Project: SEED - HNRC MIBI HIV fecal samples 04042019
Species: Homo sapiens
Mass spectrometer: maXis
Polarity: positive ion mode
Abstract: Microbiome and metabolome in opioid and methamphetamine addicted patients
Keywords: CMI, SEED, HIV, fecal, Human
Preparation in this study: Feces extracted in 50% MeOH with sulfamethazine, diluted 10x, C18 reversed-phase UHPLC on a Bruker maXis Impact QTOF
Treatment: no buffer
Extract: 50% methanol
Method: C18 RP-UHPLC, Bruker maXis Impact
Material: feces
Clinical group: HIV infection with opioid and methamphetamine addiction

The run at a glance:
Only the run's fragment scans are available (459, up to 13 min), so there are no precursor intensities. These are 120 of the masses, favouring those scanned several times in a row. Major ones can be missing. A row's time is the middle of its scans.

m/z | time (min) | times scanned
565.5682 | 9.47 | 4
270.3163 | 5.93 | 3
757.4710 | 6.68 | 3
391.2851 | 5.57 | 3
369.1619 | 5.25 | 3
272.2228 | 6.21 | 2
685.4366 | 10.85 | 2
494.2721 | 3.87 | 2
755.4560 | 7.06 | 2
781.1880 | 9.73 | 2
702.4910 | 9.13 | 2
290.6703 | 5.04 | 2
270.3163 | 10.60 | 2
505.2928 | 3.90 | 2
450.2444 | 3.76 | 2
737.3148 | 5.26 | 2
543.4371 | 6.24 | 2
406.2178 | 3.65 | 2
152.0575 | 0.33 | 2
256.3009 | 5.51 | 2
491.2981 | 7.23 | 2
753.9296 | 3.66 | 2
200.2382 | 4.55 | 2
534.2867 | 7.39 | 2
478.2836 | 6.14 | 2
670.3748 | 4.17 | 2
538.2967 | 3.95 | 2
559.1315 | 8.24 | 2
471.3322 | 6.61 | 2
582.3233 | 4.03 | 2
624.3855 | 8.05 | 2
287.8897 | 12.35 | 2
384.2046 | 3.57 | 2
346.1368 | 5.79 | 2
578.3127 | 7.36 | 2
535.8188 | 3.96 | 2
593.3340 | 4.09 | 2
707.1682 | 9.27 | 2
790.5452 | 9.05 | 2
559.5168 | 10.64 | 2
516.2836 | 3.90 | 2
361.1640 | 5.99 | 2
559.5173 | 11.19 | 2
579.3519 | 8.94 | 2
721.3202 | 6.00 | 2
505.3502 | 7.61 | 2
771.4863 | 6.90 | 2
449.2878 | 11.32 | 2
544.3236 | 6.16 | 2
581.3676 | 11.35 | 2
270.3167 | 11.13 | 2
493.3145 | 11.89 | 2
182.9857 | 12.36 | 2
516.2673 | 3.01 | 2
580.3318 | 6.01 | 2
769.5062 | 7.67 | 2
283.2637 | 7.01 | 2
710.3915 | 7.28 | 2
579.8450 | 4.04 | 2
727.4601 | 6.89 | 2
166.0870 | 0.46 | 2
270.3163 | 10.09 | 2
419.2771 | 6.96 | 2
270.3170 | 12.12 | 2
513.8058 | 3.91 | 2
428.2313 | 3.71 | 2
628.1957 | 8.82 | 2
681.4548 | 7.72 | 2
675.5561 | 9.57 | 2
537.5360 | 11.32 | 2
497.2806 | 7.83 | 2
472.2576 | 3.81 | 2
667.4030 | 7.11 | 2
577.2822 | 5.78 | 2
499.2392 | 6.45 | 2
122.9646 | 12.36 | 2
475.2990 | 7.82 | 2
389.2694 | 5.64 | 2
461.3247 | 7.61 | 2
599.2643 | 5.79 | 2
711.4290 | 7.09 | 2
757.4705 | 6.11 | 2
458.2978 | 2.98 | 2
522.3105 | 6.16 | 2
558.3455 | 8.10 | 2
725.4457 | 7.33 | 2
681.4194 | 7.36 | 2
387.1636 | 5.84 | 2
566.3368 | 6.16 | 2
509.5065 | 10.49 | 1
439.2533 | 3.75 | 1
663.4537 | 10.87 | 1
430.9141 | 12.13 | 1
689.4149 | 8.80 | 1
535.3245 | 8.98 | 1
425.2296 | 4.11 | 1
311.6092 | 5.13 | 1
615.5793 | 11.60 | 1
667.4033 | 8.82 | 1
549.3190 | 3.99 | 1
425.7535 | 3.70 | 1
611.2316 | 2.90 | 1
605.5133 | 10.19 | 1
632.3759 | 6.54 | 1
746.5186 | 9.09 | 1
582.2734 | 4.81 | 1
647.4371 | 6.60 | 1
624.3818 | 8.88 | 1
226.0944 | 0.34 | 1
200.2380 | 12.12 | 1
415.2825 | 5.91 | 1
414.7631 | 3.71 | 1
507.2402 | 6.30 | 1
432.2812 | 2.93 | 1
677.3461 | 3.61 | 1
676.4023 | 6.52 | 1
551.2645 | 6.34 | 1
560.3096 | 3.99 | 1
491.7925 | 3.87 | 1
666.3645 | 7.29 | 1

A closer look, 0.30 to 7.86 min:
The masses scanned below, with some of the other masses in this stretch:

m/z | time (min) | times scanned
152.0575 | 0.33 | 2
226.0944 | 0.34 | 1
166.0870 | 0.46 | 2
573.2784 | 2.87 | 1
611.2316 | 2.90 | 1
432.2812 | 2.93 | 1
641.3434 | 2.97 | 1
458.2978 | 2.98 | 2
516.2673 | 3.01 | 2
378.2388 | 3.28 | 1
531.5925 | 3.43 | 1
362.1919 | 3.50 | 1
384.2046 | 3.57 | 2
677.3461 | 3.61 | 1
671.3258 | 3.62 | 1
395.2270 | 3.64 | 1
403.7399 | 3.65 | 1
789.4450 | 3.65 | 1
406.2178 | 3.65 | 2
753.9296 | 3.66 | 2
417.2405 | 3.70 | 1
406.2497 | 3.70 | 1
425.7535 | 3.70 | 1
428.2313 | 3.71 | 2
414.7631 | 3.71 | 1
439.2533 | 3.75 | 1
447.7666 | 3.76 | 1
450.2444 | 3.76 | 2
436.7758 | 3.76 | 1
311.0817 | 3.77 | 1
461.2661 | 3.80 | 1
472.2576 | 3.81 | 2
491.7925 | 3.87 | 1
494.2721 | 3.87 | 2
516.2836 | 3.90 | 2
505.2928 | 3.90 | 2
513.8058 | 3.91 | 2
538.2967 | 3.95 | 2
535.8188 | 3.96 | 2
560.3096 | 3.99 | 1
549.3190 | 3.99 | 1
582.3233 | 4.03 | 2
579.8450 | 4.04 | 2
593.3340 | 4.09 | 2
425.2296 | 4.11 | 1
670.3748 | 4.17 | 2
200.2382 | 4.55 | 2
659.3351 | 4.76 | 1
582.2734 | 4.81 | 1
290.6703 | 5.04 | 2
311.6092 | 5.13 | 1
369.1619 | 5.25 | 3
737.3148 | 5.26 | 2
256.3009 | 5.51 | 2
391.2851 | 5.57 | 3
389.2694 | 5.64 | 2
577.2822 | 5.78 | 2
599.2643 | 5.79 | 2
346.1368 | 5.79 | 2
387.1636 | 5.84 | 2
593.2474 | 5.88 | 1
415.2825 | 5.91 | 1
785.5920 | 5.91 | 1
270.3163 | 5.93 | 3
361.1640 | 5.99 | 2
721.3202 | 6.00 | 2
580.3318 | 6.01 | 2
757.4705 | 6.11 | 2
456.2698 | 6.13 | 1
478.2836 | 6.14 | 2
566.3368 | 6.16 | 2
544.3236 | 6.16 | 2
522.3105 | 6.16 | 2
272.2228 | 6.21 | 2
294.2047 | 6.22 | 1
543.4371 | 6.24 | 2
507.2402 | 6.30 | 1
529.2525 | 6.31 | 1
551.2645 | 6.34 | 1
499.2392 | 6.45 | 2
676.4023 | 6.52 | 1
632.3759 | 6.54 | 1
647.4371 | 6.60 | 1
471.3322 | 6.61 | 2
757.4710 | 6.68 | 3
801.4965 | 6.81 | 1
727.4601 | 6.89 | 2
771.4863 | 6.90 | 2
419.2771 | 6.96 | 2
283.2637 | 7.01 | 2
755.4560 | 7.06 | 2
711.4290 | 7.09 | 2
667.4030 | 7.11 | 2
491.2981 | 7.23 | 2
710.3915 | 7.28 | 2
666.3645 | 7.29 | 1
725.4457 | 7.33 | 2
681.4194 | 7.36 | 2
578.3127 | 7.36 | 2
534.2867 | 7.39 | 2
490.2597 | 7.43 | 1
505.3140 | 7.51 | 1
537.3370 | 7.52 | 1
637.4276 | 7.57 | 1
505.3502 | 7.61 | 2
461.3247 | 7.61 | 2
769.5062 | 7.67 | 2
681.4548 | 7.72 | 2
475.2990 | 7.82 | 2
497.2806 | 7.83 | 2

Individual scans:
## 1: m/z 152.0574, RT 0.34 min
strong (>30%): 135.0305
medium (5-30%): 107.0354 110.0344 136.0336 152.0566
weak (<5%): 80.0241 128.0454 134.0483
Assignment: Composition C5H6N5O+; not identified further. Class: Imidazopyrimidines. Possibly formed in the source.
Fragment ions:
  152.0566 precursor
  135.0305 C5H3N4O+ (NH3 lost)
  134.0483 C5H4N5+ (H2O lost)
  110.0344 C4H4N3O+ (CH2N2 lost)
  107.0354 C4H3N4+ (CH3NO lost)

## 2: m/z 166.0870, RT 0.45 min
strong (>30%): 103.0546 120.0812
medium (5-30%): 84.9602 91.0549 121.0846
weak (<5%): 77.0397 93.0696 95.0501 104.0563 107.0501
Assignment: [M+H]+, C9H11NO2, c1ccc(CC(N)C(=O)O)cc1, Phenylalanine [level 2]. Compound class: Carboxylic acids and derivatives.
Fragment ions:
  120.0812 C8H10N+ phenylalanine immonium
  107.0501 C7H7O+ (C2H5NO lost)
  103.0546 C8H7+ (CH5NO2 lost)
  95.0501 C6H7O+ (C3H5NO lost)
  93.0696 C7H9+ (*Cc1ccccc1)
  91.0549 C7H7+ benzyl/tropylium

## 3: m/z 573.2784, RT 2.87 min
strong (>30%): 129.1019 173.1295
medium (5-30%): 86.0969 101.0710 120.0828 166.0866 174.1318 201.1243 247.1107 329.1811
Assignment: Small ions: 101.0710 C4H9N2O+, 86.0969 C5H12N+. No formula scored well. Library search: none.

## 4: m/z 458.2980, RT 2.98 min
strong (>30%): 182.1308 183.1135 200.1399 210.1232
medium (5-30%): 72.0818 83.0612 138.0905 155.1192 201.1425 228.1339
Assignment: Likely formula C21H39N5O6 ([M+H]+, ion C21H40N5O6+).
Fragment ions:
  228.1339 C10H18N3O3+
  210.1232 C10H16N3O2+
  200.1399 C9H18N3O2+
  183.1135 C9H15N2O2+
  182.1308 C9H16N3O+
  155.1192 C8H15N2O+
  83.0612 C4H7N2+
  72.0818 C4H10N+
Chance of each structure for C21H39N5O6 [M+H]+:
  CC(C)CC(NC(=O)C(NC(=O)C(NC(=O)C(N)CCC(N)=O)C(C)C)C(C)C)C(=O)O (in silico): 0.11
  CCC(C)C(NC(=O)C(NC(=O)C(NC(=O)C(N)CCC(N)=O)C(C)C)C(C)C)C(=O)O (in silico): 0.07
  other: 0.82

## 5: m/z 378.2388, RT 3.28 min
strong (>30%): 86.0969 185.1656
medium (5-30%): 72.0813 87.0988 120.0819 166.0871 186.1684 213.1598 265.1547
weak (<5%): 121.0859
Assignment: Likely formula C20H31N3O4 ([M+H]+, ion C20H32N3O4+). Class: Polypeptides. A better scan would help confirm this.
Fragment ions:
  265.1547 C14H21N2O3+
  213.1598 C11H21N2O2+
  185.1656 C10H21N2O+
  166.0871 C9H12NO2+
  120.0819 C8H10N+
  86.0969 C5H12N+
  72.0813 C4H10N+
Chance of each structure for C20H31N3O4 [M+H]+:
  Val-Leu-Phe, CC(C)CC(NC(=O)C(N)C(C)C)C(=O)NC(Cc1ccccc1)C(=O)O: 0.17
  Val-Ile-Phe, CCC(C)C(NC(=O)C(N)C(C)C)C(=O)NC(Cc1ccccc1)C(=O)O: 0.07
  other: 0.76

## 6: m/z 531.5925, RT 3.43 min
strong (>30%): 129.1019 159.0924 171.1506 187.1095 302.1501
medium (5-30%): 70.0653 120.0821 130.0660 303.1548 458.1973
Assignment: Small ions: 130.0660 C9H8N+, 120.0821 C8H10N+, 70.0653 C4H8N+. No formula scored well. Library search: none.

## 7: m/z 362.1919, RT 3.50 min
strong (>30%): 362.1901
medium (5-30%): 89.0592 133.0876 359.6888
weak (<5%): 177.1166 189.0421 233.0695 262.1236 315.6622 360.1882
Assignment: Small ions: 89.0592 C4H9O2+. No formula scored well. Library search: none.

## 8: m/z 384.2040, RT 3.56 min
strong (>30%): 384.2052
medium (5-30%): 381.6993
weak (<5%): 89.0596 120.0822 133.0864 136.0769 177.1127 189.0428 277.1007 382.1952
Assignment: Tentative composition C23H27N3NaO+. A better scan would help confirm this.
Fragment ions:
  384.2052 precursor
  189.0428 C11H6N2Na+
  136.0769 C8H10NO+
  120.0822 C8H10N+

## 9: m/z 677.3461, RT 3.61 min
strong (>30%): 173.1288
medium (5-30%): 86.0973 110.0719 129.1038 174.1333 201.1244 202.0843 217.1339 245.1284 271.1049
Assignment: Tentative composition C27H49N8O12+.
Fragment ions:
  217.1339 C13H17N2O+
  201.1244 C9H17N2O3+
  173.1288 C8H17N2O2+
  129.1038 C6H13N2O+
  110.0719 C5H8N3+
  86.0973 C5H12N+

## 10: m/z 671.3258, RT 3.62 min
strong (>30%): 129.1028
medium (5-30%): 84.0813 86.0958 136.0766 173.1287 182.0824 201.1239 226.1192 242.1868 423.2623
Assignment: Small ions: 86.0958 C5H12N+, 84.0813 C5H10N+. No formula scored well. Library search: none.

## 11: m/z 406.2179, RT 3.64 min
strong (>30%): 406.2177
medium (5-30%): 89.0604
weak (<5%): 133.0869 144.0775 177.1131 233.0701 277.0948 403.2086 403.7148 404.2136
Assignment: Small ions: 89.0604 C4H9O2+. No formula scored well. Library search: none.

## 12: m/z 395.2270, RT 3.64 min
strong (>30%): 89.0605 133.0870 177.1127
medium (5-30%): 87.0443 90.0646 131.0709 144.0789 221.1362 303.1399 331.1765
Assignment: Probably not a sample metabolite as such: magnesium adduct ion, MgC18H33N3O5+.

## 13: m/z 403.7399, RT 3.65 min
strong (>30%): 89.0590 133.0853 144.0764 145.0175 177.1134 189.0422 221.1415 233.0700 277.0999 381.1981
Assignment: Small ions: 144.0764 C5H10N3O2+, 89.0590 C4H9O2+. No formula scored well. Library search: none.

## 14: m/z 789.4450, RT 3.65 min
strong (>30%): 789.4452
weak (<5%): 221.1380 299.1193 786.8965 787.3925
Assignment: Tentative composition C34H70NaO18+. A better scan would help confirm this.

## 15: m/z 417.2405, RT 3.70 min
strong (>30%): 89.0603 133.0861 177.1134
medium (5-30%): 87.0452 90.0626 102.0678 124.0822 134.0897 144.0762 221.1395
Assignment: Probably not a sample metabolite as such: magnesium adduct ion, MgC13H37N4O9+.

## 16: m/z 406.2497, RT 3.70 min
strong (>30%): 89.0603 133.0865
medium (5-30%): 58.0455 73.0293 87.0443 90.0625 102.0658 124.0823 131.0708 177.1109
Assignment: Small ions: 102.0658 C3H8N3O+, 89.0603 C4H9O2+, 87.0443 C4H7O2+, 73.0293 C3H5O2+. No formula scored well. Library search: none.

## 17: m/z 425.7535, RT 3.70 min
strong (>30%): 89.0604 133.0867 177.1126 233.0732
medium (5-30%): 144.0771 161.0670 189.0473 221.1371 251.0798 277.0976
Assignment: Small ions: 89.0604 C4H9O2+. No formula scored well. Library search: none.

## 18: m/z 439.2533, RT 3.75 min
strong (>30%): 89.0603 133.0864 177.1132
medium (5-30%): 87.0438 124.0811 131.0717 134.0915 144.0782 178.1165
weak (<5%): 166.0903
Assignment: Small ions: 89.0603 C4H9O2+, 87.0438 C4H7O2+. No formula scored well. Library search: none.

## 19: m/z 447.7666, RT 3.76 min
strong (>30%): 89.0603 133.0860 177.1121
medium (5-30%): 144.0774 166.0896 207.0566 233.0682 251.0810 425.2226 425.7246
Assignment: Small ions: 89.0603 C4H9O2+. No formula scored well. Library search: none.

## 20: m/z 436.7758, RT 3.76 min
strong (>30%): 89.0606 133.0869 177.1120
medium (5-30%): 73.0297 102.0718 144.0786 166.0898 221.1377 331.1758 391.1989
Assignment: Small ions: 89.0606 C4H9O2+, 73.0297 C3H5O2+. No formula scored well. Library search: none.

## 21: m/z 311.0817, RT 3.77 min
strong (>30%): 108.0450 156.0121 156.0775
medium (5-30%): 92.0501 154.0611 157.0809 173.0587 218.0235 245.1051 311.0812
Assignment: [M+H]+ of C12H14N4O4S, probably Sulfadimethoxine, COc1cc(NS(=O)(=O)c2ccc(N)cc2)nc(OC)n1. Class: Benzene and substituted derivatives.
Fragment ions:
  311.0812 precursor
  245.1051 C12H13N4O2+ (H2O2S lost)
  218.0235 C6H8N3O4S+ (*S(=O)(=O)Nc1cc(OC)nc(OC)n1)
  156.0775 C6H10N3O2+ (*Nc1cc(OC)nc(OC)n1)
  156.0121 C6H6NO2S+ (*S(=O)(=O)c1ccc(N)cc1)
  154.0611 C6H8N3O2+ (*Nc1cc(OC)nc(OC)n1)
  108.0450 C6H6NO+
  92.0501 C6H6N+ (*c1ccc(N)cc1)
Chance of each structure for C12H14N4O4S [M+H]+:
  Sulfadimethoxine, COc1cc(NS(=O)(=O)c2ccc(N)cc2)nc(OC)n1: 0.79
  sulphamoprine, COc1cc(OC)nc(NS(=O)(=O)c2ccc(N)cc2)n1: 0.09
  Sulfadoxine, COc1ncnc(NS(=O)(=O)c2ccc(N)cc2)c1OC: 0.05
  other: 0.07

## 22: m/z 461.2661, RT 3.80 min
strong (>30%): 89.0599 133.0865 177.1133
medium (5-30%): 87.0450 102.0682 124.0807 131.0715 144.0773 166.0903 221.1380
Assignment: Small ions: 89.0599 C4H9O2+, 87.0450 C4H7O2+. No formula scored well. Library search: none.

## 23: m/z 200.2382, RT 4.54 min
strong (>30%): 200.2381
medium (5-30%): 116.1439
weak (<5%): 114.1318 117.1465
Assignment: Composition C13H30N+; not identified further. Class: Organonitrogen compounds.
Fragment ions:
  200.2381 precursor
  116.1439 C7H18N+ (C6H12 lost)

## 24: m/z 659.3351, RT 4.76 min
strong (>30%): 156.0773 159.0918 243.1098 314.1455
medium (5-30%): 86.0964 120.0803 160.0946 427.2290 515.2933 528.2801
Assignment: Small ions: 86.0964 C5H12N+. No formula scored well. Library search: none.

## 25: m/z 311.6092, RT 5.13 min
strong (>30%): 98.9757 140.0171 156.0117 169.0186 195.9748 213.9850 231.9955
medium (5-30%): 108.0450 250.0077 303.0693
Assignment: No formula scored well. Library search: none.

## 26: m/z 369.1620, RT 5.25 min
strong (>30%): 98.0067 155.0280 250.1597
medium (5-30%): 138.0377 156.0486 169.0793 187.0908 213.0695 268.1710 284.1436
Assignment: No formula scored well. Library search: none.

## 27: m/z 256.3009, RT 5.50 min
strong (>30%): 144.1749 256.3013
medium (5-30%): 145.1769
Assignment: Composition C17H38N+; not identified further. Class: Organonitrogen compounds.
Fragment ions:
  256.3013 precursor
  144.1749 C9H22N+

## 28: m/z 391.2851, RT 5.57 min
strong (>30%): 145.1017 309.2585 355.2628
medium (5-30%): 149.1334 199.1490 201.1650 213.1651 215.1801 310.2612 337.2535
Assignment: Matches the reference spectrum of 12-Ketolithocholic acid. Formula C24H38O4, ion [M+H]+, structure CC(CCC(=O)O)C1CCC2C3CCC4CC(O)CCC4(C)C3CC(=O)C12C. Isomers are not excluded. Compound class: Lipids and lipid-like molecules > Steroids and steroid derivatives.
Fragment ions:
  355.2628 C24H35O2+ (2 H2O lost)
  337.2535 C24H33O+ (3 H2O lost)
  309.2585 C23H33+
  215.1801 C16H23+
  213.1651 C16H21+
  201.1650 C15H21+
  199.1490 C15H19+
  149.1334 C11H17+
  145.1017 C11H13+

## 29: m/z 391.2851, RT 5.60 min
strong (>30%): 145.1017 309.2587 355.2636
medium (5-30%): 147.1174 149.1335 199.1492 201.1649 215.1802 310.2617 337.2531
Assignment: [M+H]+, C24H38O4, CC(CCC(=O)O)C1CCC2C3CCC4CC(O)CCC4(C)C3CC(=O)C12C, 12-Ketolithocholic acid [level 2]. Class: Steroids and steroid derivatives.
Fragment ions:
  355.2636 C24H35O2+ (2 H2O lost)
  337.2531 C24H33O+ (3 H2O lost)
  309.2587 C23H33+
  215.1802 C16H23+
  201.1649 C15H21+
  199.1492 C15H19+
  149.1335 C11H17+
  147.1174 C11H15+
  145.1017 C11H13+

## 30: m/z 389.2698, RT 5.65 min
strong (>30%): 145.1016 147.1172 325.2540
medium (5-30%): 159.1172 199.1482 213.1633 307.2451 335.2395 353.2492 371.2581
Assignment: Composition C24H37O4+; not identified further. Class: Steroids and steroid derivatives.
Fragment ions:
  371.2581 C24H35O3+ (H2O lost)
  353.2492 C24H33O2+ (2 H2O lost)
  335.2395 C24H31O+ (3 H2O lost)
  325.2540 C23H33O+ (CH2O2 + H2O lost)
  307.2451 C23H31+
  213.1633 C16H21+
  199.1482 C15H19+
  159.1172 C12H15+
  147.1172 C11H15+
  145.1016 C11H13+

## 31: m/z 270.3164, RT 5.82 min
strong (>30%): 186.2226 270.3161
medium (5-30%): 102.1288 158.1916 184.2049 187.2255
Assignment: Composition C18H40N+; not identified further. Class: Organonitrogen compounds.
Fragment ions:
  270.3161 precursor
  186.2226 C12H28N+ (C6H12 lost)
  158.1916 C10H24N+
  102.1288 C6H16N+

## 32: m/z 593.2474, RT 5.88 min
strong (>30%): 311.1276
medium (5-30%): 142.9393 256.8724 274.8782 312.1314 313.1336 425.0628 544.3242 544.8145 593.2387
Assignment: Ranked ion formulas (unconfirmed): C27H42KN2O10+, score 0.09. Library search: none.

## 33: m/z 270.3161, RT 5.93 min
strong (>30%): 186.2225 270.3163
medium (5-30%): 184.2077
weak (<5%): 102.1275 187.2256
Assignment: Composition C18H40N+; not identified further. Class: Organonitrogen compounds.
Fragment ions:
  270.3163 precursor
  186.2225 C12H28N+ (C6H12 lost)
  184.2077 C12H26N+ (C6H14 lost)
  102.1275 C6H16N+

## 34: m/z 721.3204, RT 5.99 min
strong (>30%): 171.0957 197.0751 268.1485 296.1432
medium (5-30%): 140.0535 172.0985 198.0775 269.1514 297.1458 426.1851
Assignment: [M+H]+ of Ritonavir (C37H48N6O5S2); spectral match. CC(C)c1nc(CN(C)C(=O)NC(C(=O)NC(Cc2ccccc2)CC(O)C(Cc2ccccc2)NC(=O)OCc2cncs2)C(C)C)cs1. (Organic acids and derivatives / Carboxylic acids and derivatives).
Fragment ions:
  268.1485 C13H22N3OS+ (*C(NC(=O)N(C)Cc1csc(C(C)C)n1)C(C)C)
  197.0751 C9H13N2OS+ (*C(=O)N(C)Cc1csc(C(C)C)n1)
  171.0957 C8H15N2S+ (*N(C)Cc1csc(C(C)C)n1)
  140.0535 C7H10NS+ (*Cc1csc(C(C)C)n1)

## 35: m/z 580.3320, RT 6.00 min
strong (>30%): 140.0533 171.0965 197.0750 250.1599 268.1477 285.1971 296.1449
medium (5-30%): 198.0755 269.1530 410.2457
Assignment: [M+H]+ of C32H45N5O3S; a weak lead is CC(C)c1nc(CN(C)C(=O)NC(C(=O)NC(Cc2ccccc2)CC(O)C(N)Cc2ccccc2)C(C)C)cs1 or something close to it. Class: Carboxylic acids and derivatives.
Fragment ions:
  285.1971 C18H25N2O+
  197.0750 C9H13N2OS+
  171.0965 C8H15N2S+
  140.0533 C7H10NS+
Chance of each structure for C32H45N5O3S [M+H]+:
  CC(C)c1nc(CN(C)C(=O)NC(C(=O)NC(Cc2ccccc2)CC(O)C(N)Cc2ccccc2)C(C)C)cs1: 0.46
  other: 0.54

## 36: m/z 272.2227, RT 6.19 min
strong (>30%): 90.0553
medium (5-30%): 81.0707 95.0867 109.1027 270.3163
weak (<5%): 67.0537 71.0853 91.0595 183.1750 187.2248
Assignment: Composition C15H30NO3+; not identified further. Class: Carboxylic acids and derivatives.
Fragment ions:
  109.1027 C8H13+
  95.0867 C7H11+
  90.0553 C3H8NO2+
  81.0707 C6H9+
  71.0853 C5H11+
  67.0537 C5H7+

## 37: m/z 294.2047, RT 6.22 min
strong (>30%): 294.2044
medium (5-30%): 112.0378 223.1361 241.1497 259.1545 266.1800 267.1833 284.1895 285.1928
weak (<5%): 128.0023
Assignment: Likely N-Dodecanoyl-N-methylglycine, CCCCCCCCCCCC(=O)N(C)CC(=O)O or a close isomer (C15H29NO3, [M+Na]+).

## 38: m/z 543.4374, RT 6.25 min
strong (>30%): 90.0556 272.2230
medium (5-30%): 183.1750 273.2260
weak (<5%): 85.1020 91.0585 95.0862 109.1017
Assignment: Appears at about the same time as scan 37, and together they fit one molecule, C15H29NO3, as [M+Na]+ there and [2M+H]+ here. That would make the ion C30H59N2O6+.
Fragment ions:
  272.2230 C15H30NO3+
  183.1750 C12H23O+
  90.0556 C3H8NO2+

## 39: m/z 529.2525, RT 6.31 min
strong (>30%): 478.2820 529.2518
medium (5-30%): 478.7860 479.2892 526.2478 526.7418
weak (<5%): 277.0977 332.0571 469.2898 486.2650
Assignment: Tentative composition C24H43NaO9P+. Another ion of the same compound would help confirm this.

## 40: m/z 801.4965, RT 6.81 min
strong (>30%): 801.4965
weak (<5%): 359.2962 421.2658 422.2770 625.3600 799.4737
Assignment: Composition C40H74NaO14+; not identified further. Another ion of the same compound would help confirm this.

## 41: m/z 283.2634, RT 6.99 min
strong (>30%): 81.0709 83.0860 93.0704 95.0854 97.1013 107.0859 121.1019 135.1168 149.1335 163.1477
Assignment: Likely formula C18H34O2 ([M+H]+, ion C18H35O2+). Class: Fatty Acyls.
Fragment ions:
  149.1335 C11H17+
  135.1168 C10H15+
  121.1019 C9H13+
  107.0859 C8H11+
  97.1013 C7H13+
  95.0854 C7H11+
  93.0704 C7H9+
  83.0860 C6H11+
  81.0709 C6H9+

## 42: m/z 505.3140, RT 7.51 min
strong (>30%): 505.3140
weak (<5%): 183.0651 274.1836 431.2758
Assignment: Tentative composition C29H46O5P+. Another ion of the same compound would help confirm this.
Fragment ions:
  505.3140 precursor
  431.2758 C26H40O3P+ (C3H6O2 lost)

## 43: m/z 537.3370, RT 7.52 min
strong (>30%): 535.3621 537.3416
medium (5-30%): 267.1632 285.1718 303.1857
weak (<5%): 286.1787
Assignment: Tentative composition C28H50NaO8+. Another ion of the same compound would help confirm this.

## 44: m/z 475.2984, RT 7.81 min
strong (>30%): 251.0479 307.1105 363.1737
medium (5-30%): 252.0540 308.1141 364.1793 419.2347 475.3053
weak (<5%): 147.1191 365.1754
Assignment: Likely formula C28H43O4P ([M+H]+, ion C28H44O4P+). Class: Organic phosphoric acids and derivatives.
Fragment ions:
  475.3053 precursor
  419.2347 C24H36O4P+ (C4H8 lost)
  363.1737 C20H28O4P+
  307.1105 C16H20O4P+
  251.0479 C12H12O4P+

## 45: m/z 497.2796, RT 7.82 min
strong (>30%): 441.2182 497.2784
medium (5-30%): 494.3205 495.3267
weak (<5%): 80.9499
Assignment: Appears at about the same time as scan 44, and the two masses fit one molecule, C28H43O4P, as [M+H]+ there and [M+Na]+ here. Tentatively bis(2,4-ditert-butylphenyl) hydrogen phosphate, CC(C)(C)c1ccc(OP(=O)(O)Oc2ccc(C(C)(C)C)cc2C(C)(C)C)c(C(C)(C)C)c1 (C28H43O4P, [M+Na]+). Class: Organic phosphoric acids and derivatives. Another ion of the same compound would help confirm this.
Fragment ions:
  497.2784 precursor
  441.2182 C24H35NaO4P+ (C4H8 lost)

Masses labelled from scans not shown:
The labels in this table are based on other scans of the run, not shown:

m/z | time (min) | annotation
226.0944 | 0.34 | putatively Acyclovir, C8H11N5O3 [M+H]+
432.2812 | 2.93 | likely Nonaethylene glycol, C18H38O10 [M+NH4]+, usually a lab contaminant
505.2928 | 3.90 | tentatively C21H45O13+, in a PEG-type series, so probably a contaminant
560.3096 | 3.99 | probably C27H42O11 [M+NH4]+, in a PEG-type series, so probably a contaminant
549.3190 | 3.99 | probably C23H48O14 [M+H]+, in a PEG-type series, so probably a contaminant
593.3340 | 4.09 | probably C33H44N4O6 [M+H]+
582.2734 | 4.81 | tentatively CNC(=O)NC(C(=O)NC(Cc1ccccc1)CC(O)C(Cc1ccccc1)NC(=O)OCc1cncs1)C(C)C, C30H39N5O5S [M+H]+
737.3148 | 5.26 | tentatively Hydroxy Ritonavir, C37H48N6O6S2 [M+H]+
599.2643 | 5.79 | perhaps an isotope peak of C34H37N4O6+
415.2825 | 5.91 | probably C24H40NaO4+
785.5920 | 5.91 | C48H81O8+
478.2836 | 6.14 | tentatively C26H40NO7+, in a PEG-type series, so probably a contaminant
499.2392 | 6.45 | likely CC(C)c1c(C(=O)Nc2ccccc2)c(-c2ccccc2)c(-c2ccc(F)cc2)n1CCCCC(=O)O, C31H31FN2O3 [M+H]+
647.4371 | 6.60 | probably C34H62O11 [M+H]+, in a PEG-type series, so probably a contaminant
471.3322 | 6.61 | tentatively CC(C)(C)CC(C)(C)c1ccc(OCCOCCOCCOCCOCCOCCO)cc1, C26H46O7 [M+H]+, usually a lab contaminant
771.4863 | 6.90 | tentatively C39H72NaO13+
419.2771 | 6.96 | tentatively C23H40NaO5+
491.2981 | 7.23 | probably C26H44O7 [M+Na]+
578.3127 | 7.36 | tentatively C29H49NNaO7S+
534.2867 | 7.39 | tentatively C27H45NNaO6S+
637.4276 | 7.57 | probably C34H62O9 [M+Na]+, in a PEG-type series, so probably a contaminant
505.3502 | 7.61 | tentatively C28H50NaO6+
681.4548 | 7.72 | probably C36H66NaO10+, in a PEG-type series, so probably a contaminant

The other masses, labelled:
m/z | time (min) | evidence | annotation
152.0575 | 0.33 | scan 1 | C5H6N5O+
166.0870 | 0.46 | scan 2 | putatively Phenylalanine, C9H11NO2 [M+H]+
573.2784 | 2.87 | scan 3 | unassigned
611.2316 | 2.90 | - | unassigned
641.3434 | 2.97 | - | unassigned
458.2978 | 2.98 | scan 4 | probably C21H39N5O6 [M+H]+
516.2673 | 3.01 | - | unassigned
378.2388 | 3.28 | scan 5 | probably C20H31N3O4 [M+H]+
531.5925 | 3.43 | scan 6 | unassigned
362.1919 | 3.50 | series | likely a PEG-type polymer or detergent, one of a series 44.026 Da apart in neutral mass
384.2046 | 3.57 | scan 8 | tentatively C23H27N3NaO+
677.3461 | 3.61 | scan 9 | tentatively C27H49N8O12+
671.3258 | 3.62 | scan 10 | unassigned
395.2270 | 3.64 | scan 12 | probably a magnesium adduct ion, in a PEG-type series, so probably a contaminant
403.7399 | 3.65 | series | likely a PEG-type polymer or detergent, one of a series 44.026 Da apart in neutral mass
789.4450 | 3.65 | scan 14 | tentatively C34H70NaO18+
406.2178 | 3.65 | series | likely a PEG-type polymer or detergent, one of a series 44.026 Da apart in neutral mass
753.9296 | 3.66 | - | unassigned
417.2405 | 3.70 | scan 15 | probably a magnesium adduct ion, in a PEG-type series, so probably a contaminant
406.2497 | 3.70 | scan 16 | unassigned
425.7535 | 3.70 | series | likely a PEG-type polymer or detergent, one of a series 44.026 Da apart in neutral mass
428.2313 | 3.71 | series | likely a PEG-type polymer or detergent, one of a series 44.026 Da apart in neutral mass
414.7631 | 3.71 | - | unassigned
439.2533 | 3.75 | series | likely a PEG-type polymer or detergent, one of a series 44.026 Da apart in neutral mass
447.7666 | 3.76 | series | likely a PEG-type polymer or detergent, one of a series 44.026 Da apart in neutral mass
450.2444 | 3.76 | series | likely a PEG-type polymer or detergent, one of a series 44.026 Da apart in neutral mass
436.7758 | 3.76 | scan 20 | unassigned
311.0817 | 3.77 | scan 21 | likely Sulfadimethoxine, C12H14N4O4S [M+H]+, often an added standard
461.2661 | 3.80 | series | likely a PEG-type polymer or detergent, one of a series 44.026 Da apart in neutral mass
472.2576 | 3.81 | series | likely a PEG-type polymer or detergent, one of a series 44.026 Da apart in neutral mass
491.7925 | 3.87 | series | likely a PEG-type polymer or detergent, one of a series 44.026 Da apart in neutral mass
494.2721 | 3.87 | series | likely a PEG-type polymer or detergent, one of a series 44.026 Da apart in neutral mass
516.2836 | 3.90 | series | likely a PEG-type polymer or detergent, one of a series 44.026 Da apart in neutral mass
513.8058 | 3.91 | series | likely a PEG-type polymer or detergent, one of a series 44.026 Da apart in neutral mass
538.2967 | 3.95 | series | likely a PEG-type polymer or detergent, one of a series 44.026 Da apart in neutral mass
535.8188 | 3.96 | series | likely a PEG-type polymer or detergent, one of a series 44.026 Da apart in neutral mass
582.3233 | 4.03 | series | likely a PEG-type polymer or detergent, one of a series 44.026 Da apart in neutral mass
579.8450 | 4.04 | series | likely a PEG-type polymer or detergent, one of a series 44.026 Da apart in neutral mass
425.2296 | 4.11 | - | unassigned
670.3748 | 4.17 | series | likely a PEG-type polymer or detergent, one of a series 44.026 Da apart in neutral mass
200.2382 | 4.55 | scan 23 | C13H30N+
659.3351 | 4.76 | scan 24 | unassigned
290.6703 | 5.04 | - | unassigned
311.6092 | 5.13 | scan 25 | unassigned
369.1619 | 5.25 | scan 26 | unassigned
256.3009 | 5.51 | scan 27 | C17H38N+
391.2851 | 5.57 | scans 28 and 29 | putatively 12-Ketolithocholic acid, C24H38O4 [M+H]+
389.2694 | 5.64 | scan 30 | C24H37O4+
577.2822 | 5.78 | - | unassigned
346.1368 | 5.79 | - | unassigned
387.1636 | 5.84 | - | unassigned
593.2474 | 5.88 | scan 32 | unassigned
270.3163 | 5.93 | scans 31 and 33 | C18H40N+
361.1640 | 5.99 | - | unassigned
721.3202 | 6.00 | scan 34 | putatively Ritonavir, C37H48N6O5S2 [M+H]+
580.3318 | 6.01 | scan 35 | tentatively CC(C)c1nc(CN(C)C(=O)NC(C(=O)NC(Cc2ccccc2)CC(O)C(N)Cc2ccccc2)C(C)C)cs1 or an isomer, C32H45N5O3S [M+H]+
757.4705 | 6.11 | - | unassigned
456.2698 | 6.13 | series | likely a PEG-type polymer or detergent, one of a series 44.026 Da apart in neutral mass
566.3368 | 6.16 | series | likely a PEG-type polymer or detergent, one of a series 44.026 Da apart in neutral mass
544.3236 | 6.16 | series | likely a PEG-type polymer or detergent, one of a series 44.026 Da apart in neutral mass
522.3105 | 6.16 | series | likely a PEG-type polymer or detergent, one of a series 44.026 Da apart in neutral mass
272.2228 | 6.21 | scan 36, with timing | probably [M+H]+ of the molecule that gives 294.2047 (likely N-Dodecanoyl-N-methylglycine or an isomer), usually a lab contaminant
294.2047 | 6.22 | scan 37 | likely N-Dodecanoyl-N-methylglycine or an isomer, C15H29NO3 [M+Na]+, usually a lab contaminant
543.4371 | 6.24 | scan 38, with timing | probably [2M+H]+ of the molecule that gives 294.2047 (likely N-Dodecanoyl-N-methylglycine or an isomer), usually a lab contaminant
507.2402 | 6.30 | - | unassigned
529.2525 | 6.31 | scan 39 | tentatively C24H43NaO9P+
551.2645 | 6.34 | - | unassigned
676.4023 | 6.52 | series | likely a PEG-type polymer or detergent, one of a series 44.026 Da apart in neutral mass
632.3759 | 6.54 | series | likely a PEG-type polymer or detergent, one of a series 44.026 Da apart in neutral mass
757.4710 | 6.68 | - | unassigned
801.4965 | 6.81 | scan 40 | probably C40H74NaO14+
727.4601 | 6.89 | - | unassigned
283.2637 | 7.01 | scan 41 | probably C18H34O2 [M+H]+
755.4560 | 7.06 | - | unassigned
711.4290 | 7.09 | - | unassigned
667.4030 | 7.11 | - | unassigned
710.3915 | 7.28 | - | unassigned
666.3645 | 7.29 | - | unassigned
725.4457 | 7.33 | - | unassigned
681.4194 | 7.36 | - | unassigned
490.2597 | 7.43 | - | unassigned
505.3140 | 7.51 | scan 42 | tentatively C29H46O5P+
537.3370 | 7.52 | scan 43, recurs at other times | tentatively C28H50NaO8+ (perhaps background, or a peak's tail)
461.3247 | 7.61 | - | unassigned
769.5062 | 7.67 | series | likely a PEG-type polymer or detergent, one of a series 44.026 Da apart in neutral mass
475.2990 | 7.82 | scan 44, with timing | probably [M+H]+ of the molecule that gives 497.2806 (C28H43O4P), usually a lab contaminant
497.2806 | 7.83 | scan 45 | tentatively bis(2,4-ditert-butylphenyl) hydrogen phosphate, C28H43O4P [M+Na]+, usually a lab contaminant

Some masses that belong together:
- At 6.22 min, 3 masses probably come from one molecule, likely N-Dodecanoyl-N-methylglycine or an isomer (C15H29NO3), usually a lab contaminant: 294.2047 [M+Na]+, 272.2228 [M+H]+ and 543.4371 [2M+H]+.
- At 7.83 min, 2 masses probably come from one molecule, tentatively bis(2,4-ditert-butylphenyl) hydrogen phosphate (C28H43O4P), usually a lab contaminant: 497.2806 [M+Na]+ and 475.2990 [M+H]+.